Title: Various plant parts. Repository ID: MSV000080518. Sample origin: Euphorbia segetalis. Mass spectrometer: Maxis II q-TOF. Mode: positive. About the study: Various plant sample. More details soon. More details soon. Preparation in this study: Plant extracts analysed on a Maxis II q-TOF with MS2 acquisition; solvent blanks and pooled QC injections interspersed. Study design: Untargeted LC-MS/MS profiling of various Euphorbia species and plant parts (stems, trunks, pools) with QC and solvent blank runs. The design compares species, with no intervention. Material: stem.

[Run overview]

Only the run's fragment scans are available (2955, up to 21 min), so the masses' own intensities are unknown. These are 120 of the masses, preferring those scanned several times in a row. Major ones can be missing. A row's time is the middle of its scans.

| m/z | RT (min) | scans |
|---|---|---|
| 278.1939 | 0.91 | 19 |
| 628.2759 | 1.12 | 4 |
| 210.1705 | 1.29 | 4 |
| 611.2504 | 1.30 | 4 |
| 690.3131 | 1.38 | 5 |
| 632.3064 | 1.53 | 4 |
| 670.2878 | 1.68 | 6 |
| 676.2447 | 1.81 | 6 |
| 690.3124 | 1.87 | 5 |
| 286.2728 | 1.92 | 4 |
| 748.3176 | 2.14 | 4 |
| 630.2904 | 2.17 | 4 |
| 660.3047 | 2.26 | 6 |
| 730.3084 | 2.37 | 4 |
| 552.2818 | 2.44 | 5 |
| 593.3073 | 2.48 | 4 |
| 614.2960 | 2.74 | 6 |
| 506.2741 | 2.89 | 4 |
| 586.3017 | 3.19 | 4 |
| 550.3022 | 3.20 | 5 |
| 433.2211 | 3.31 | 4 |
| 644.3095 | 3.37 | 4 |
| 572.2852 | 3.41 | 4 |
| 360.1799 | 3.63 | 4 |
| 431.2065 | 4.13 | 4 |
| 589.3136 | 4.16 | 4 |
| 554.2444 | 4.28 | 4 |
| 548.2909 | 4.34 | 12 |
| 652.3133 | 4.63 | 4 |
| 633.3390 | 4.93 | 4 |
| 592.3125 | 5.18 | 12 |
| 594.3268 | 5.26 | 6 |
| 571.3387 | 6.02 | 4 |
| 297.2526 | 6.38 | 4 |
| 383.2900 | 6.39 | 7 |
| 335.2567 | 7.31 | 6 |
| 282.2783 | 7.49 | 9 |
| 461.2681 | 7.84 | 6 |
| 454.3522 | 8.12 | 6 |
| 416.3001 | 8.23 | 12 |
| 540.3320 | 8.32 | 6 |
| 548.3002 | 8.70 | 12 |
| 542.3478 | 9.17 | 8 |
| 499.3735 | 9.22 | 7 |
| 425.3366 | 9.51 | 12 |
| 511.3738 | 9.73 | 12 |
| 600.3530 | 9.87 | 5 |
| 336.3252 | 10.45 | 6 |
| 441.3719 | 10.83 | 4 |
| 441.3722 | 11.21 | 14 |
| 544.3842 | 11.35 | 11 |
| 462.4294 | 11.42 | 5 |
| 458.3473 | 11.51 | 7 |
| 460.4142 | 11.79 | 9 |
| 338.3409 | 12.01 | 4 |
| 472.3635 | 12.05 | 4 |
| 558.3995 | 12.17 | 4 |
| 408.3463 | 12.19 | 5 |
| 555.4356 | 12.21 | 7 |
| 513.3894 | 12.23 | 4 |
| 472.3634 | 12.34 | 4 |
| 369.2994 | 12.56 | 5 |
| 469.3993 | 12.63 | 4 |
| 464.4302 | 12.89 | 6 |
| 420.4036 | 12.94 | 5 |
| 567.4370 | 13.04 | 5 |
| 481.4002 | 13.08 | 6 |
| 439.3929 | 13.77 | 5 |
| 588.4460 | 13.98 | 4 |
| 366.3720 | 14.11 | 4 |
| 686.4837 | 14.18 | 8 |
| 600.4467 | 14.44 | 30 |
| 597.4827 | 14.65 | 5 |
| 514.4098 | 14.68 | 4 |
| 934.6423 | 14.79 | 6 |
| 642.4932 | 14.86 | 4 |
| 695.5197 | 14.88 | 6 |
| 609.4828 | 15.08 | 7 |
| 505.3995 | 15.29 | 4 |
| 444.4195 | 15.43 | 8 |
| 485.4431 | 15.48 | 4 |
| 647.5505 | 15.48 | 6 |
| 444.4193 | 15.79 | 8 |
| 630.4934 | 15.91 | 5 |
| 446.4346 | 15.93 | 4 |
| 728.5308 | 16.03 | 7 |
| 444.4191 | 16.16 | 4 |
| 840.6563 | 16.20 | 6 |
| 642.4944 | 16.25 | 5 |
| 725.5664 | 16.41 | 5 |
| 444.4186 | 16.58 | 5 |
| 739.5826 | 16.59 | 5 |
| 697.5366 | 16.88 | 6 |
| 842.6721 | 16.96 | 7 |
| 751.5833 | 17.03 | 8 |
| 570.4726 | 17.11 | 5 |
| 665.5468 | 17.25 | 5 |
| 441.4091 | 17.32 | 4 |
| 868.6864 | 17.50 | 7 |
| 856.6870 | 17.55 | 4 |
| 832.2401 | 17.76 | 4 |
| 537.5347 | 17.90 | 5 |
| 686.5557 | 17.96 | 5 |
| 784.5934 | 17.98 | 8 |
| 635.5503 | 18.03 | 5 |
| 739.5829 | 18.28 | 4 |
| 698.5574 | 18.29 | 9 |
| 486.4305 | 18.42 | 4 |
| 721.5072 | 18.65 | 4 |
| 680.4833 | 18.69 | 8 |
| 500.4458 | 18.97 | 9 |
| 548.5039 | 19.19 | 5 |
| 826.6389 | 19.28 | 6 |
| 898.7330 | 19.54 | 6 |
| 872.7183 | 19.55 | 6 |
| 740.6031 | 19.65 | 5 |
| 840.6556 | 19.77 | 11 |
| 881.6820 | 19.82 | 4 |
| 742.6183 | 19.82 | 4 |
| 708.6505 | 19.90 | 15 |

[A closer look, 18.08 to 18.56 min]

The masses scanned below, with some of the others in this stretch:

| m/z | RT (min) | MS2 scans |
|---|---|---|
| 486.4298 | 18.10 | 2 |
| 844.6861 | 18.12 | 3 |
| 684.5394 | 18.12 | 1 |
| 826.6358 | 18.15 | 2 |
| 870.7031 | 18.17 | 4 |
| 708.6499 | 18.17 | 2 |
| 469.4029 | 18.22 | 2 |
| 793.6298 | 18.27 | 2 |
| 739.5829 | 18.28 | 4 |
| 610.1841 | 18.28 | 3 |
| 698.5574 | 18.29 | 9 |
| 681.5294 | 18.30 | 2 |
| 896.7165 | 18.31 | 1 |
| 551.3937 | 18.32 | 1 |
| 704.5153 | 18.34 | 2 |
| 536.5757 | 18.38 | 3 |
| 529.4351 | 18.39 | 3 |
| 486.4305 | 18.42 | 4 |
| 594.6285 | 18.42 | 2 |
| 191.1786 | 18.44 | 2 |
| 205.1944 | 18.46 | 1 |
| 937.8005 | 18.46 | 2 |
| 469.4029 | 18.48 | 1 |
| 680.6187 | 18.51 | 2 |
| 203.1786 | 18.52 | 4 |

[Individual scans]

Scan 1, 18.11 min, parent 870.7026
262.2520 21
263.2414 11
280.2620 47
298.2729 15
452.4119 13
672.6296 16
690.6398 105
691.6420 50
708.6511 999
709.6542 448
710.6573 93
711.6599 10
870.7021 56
Assigned ions: 708.6511 C44H86NO5+, 690.6398 C44H84NO4+, 280.2620 C18H34NO+. C50H96NO10+; most likely C50H95NO10 as [M+H]+. No structure assigned.

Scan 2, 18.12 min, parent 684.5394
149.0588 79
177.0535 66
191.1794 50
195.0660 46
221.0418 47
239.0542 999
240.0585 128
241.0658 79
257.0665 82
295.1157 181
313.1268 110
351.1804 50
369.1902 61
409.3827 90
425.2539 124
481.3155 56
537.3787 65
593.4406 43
Tentative composition C39H74NO8+.

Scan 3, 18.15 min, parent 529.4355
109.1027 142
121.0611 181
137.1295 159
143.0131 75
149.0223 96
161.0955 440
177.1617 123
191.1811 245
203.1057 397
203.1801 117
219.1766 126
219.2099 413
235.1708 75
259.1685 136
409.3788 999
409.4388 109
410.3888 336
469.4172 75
Tentative formulas, best first: C33H57N2O3+, score 0.31. Low-mass fragments fit 109.1027 C8H13+.

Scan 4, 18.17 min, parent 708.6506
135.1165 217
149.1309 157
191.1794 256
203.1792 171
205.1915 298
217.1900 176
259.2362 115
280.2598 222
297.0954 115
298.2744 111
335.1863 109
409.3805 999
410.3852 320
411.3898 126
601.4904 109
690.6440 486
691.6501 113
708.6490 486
Tentative composition C48H84NO2+. The selected precursor is its M+2 isotope peak.

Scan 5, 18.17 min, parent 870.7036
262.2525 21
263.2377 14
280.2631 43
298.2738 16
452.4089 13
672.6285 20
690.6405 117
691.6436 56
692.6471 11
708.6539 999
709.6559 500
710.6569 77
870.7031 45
C50H96NO10+; most likely C50H95NO10 as [M+H]+. No structure assigned.

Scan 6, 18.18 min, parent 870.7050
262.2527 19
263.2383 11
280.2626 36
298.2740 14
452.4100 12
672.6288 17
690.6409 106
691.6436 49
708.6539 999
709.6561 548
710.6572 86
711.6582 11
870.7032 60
Assigned ions: 708.6539 C44H86NO5+, 690.6409 C44H84NO4+. C50H96NO10+; most likely C50H95NO10 as [M+H]+. No structure assigned.

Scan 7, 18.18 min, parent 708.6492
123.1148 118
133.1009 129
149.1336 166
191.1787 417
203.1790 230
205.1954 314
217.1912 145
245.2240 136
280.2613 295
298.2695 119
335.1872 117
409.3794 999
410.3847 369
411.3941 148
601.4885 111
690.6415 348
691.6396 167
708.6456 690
Precursor loses H2O to 690.6415. Low-mass fragments fit 149.1336 C11H17+.

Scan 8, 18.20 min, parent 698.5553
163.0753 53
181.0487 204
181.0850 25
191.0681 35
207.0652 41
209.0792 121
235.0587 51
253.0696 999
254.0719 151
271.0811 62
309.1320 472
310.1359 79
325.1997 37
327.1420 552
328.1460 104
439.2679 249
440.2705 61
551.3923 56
C40H76NO8+; most likely C40H72O8 as [M+NH4]+. No structure assigned.

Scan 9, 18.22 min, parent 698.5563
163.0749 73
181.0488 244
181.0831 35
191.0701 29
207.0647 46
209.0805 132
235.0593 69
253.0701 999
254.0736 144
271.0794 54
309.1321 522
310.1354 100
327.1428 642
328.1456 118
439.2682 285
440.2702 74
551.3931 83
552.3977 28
Assigned product ions: 327.1428 C16H23O7+, 309.1321 C16H21O6+, 253.0701 C12H13O6+, 181.0488 C9H9O4+. C40H76NO8+; most likely C40H72O8 as [M+NH4]+. No structure assigned.

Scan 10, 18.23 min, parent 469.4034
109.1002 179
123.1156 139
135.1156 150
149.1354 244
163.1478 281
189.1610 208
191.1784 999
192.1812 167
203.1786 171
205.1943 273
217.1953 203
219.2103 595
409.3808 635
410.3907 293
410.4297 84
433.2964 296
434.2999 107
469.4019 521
C32H53O2+; most likely C32H52O2 as [M+H]+. No structure assigned. Likely class: Prenol lipids.
Possible structures for C32H52O2 [M+H]+ (probability): beta-amyrin acetate, CC(=O)OC1CCC2(C)C(CCC3(C)C2CC=C2C4CC(C)(C)CCC4(C)CCC23C)C1(C)C 7%; CC(=O)OC1CCC2(C)C(CCC3(C)C2CC=C2C4C(C)C(C)CCC4(C)CCC23C)C1(C)C 7%; not listed 86%

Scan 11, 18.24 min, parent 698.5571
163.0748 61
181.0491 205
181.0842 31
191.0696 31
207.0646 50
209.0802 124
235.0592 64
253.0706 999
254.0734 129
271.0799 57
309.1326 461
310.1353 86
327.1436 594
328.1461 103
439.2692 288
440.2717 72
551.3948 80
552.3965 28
C40H76NO8+; most likely C40H72O8 as [M+NH4]+. No structure assigned.

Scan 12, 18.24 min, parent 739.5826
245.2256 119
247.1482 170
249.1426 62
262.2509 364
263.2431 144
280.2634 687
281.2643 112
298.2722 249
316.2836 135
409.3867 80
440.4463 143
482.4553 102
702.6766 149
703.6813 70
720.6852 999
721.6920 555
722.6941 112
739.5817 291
Tentative composition C42H79N2O8+. Another ion of the same compound would help confirm this.

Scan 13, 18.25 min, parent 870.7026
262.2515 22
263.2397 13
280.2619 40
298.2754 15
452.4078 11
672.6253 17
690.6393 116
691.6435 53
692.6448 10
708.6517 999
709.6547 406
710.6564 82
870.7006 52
C50H96NO10+; most likely C50H95NO10 as [M+H]+. No structure assigned.

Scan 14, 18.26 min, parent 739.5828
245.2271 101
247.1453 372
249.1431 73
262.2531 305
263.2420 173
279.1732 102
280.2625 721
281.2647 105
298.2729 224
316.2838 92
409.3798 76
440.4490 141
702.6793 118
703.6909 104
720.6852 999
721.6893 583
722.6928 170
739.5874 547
Tentative composition C42H79N2O8+. Another ion of the same compound would help confirm this.

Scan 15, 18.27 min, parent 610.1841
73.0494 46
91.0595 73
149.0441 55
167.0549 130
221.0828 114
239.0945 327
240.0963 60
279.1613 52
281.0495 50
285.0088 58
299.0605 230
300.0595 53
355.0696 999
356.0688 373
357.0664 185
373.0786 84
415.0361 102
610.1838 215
Reads as siloxane background ion.

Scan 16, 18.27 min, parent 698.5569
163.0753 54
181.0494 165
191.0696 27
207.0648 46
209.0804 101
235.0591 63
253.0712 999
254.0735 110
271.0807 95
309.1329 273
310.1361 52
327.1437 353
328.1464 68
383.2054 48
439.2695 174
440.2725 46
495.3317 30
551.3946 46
Peaks explained: 327.1437 C16H23O7+, 309.1329 C16H21O6+, 271.0807 C12H15O7+, 253.0712 C12H13O6+, 209.0804 C11H13O4+, 181.0494 C9H9O4+. C40H76NO8+; most likely C40H72O8 as [M+NH4]+. No structure assigned.

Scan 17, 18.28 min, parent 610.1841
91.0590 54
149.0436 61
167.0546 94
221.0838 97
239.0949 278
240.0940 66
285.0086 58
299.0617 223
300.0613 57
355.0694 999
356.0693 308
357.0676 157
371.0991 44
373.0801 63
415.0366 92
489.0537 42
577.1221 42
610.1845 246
Reads as siloxane background ion.

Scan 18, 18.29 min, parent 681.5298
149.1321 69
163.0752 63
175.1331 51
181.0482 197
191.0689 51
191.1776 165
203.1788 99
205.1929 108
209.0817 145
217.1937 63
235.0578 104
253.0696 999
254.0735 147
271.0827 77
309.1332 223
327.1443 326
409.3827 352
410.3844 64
Elutes with scan 8, and together they fit one molecule, C40H72O8, as [M+NH4]+ there and [M+H]+ here. The ion is then C40H73O8+.

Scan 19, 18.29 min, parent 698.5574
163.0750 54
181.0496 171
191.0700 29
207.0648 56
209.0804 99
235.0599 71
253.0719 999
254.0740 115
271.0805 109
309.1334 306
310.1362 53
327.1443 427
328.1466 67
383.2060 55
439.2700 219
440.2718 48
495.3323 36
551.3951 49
C40H76NO8+; most likely C40H72O8 as [M+NH4]+. No structure assigned.

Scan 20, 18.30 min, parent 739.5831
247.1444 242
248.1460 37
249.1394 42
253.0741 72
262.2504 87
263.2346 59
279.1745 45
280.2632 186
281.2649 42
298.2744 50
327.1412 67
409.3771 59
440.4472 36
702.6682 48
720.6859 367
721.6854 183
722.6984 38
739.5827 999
Tentative composition C42H79N2O8+. Another ion of the same compound would help confirm this.

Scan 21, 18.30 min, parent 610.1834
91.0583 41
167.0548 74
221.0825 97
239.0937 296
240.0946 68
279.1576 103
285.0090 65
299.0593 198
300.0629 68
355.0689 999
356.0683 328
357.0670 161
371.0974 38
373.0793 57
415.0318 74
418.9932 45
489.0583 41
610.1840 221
Reads as siloxane background ion.

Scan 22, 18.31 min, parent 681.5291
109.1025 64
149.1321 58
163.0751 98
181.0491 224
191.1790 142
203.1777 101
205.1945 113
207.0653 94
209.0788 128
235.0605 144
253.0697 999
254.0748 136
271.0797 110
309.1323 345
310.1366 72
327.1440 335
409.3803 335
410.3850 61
Elutes with scan 8, and the two masses fit one molecule, C40H72O8, as [M+NH4]+ there and [M+H]+ here. So this ion is probably C40H73O8+.

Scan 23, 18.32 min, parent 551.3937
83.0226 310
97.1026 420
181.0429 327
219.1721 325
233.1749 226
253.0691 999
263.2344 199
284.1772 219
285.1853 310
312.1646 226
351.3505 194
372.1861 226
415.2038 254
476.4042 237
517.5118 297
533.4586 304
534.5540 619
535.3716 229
Low-mass fragments fit 97.1026 C7H13+, 83.0226 C3H3N2O+.

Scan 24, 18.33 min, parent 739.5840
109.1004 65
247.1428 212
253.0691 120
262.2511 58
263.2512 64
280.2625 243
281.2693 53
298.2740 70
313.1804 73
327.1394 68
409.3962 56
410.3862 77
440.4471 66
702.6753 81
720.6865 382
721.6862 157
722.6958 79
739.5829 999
Tentative composition C42H79N2O8+. Another ion of the same compound would help confirm this.

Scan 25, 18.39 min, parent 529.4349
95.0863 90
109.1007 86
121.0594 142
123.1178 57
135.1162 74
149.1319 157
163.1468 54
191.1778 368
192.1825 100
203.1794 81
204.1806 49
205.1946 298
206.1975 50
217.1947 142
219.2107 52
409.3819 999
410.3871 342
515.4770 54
Tentative formulas, best first: C33H57N2O3+, score 0.30. Low-mass fragments fit 123.1178 C9H15+, 95.0863 C7H11+.

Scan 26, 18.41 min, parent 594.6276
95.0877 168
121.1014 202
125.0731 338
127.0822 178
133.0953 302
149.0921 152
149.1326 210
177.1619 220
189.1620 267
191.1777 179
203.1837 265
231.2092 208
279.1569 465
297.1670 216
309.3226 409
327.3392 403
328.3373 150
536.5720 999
Low-mass fragments fit 133.0953 C5H13N2O2+.

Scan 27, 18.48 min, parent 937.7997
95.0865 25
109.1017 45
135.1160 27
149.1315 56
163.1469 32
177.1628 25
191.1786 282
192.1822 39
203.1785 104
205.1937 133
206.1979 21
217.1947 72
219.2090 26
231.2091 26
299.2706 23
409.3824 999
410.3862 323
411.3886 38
Assigned ions: 409.3824 C30H49+, 217.1947 C16H25+, 205.1937 C15H25+, 203.1785 C15H23+, 191.1786 C14H23+, 149.1315 C11H17+. Tentative composition C64H105O4+.
Possible structures for C32H52O2 [2M+H]+ (probability): CC(=O)OC1CCC2(C)C(CCC3(C)C2CC=C2C4C(C)C(C)CCC4(C)CCC23C)C1(C)C 9%; beta-amyrin acetate, CC(=O)OC1CCC2(C)C(CCC3(C)C2CC=C2C4CC(C)(C)CCC4(C)CCC23C)C1(C)C 6%; not listed 85%

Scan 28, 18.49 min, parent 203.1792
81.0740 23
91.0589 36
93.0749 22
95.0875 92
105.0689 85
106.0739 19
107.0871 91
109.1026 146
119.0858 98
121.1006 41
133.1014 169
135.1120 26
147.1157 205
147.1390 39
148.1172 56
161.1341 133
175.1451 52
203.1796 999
The ion is C15H23+.

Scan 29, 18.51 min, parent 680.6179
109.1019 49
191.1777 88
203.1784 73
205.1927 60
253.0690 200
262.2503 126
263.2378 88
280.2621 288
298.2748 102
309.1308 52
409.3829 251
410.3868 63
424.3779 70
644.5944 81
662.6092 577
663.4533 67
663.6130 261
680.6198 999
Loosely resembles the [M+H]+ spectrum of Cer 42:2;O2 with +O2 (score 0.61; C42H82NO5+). Precursor loses H2O to 662.6092, 2 H2O to 644.5944. Low-mass fragments fit 109.1019 C8H13+.

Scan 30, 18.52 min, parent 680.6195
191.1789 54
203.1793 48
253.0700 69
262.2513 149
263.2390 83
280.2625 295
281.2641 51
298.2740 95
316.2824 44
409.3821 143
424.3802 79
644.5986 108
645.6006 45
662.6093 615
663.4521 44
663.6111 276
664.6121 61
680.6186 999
Fragments: 662.6093 C42H80NO4+, 644.5986 C42H78NO3+, 280.2625 C18H34NO+, 262.2513 C18H32N+. Level 4: C42H81NO5 | [M+H]+.

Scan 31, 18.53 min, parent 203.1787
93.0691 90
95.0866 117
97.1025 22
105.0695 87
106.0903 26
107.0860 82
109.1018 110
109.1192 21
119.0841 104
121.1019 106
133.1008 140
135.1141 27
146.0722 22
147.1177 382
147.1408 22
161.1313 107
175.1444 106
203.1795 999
Assigned product ions: 147.1177 C11H15+, 133.1008 C10H13+, 109.1018 C8H13+, 95.0866 C7H11+. The ion is C15H23+.

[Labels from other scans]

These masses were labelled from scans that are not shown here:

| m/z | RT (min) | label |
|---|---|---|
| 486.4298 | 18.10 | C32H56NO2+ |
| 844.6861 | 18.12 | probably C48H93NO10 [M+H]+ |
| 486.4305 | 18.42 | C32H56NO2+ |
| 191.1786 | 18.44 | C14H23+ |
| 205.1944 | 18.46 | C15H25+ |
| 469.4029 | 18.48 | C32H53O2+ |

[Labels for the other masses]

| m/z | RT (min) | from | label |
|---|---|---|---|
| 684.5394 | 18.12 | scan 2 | tentatively C39H74NO8+ |
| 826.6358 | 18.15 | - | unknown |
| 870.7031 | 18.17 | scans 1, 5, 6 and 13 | probably C50H95NO10 [M+H]+ |
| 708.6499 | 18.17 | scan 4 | perhaps an isotope peak of C48H84NO2+ |
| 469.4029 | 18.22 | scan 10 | probably C32H52O2 [M+H]+ |
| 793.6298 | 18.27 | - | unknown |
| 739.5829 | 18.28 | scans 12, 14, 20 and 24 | tentatively C42H79N2O8+ |
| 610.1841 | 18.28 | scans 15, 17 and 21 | probably a siloxane background ion |
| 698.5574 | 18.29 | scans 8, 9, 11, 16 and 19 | probably C40H72O8 [M+NH4]+ |
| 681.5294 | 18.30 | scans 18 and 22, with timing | probably [M+H]+ of the molecule that gives 698.5574 (C40H72O8) |
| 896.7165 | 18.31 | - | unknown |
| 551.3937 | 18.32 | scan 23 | unknown |
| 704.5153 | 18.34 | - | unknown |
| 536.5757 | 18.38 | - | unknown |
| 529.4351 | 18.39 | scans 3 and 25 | unknown |
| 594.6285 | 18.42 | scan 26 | unknown |
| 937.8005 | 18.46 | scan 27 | tentatively C64H105O4+ |
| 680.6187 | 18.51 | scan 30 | probably C42H81NO5 [M+H]+ |
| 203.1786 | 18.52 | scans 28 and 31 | C15H23+ |

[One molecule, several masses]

- At 18.29 min, 2 masses probably come from one molecule, C40H72O8: 698.5574 [M+NH4]+ and 681.5294 [M+H]+.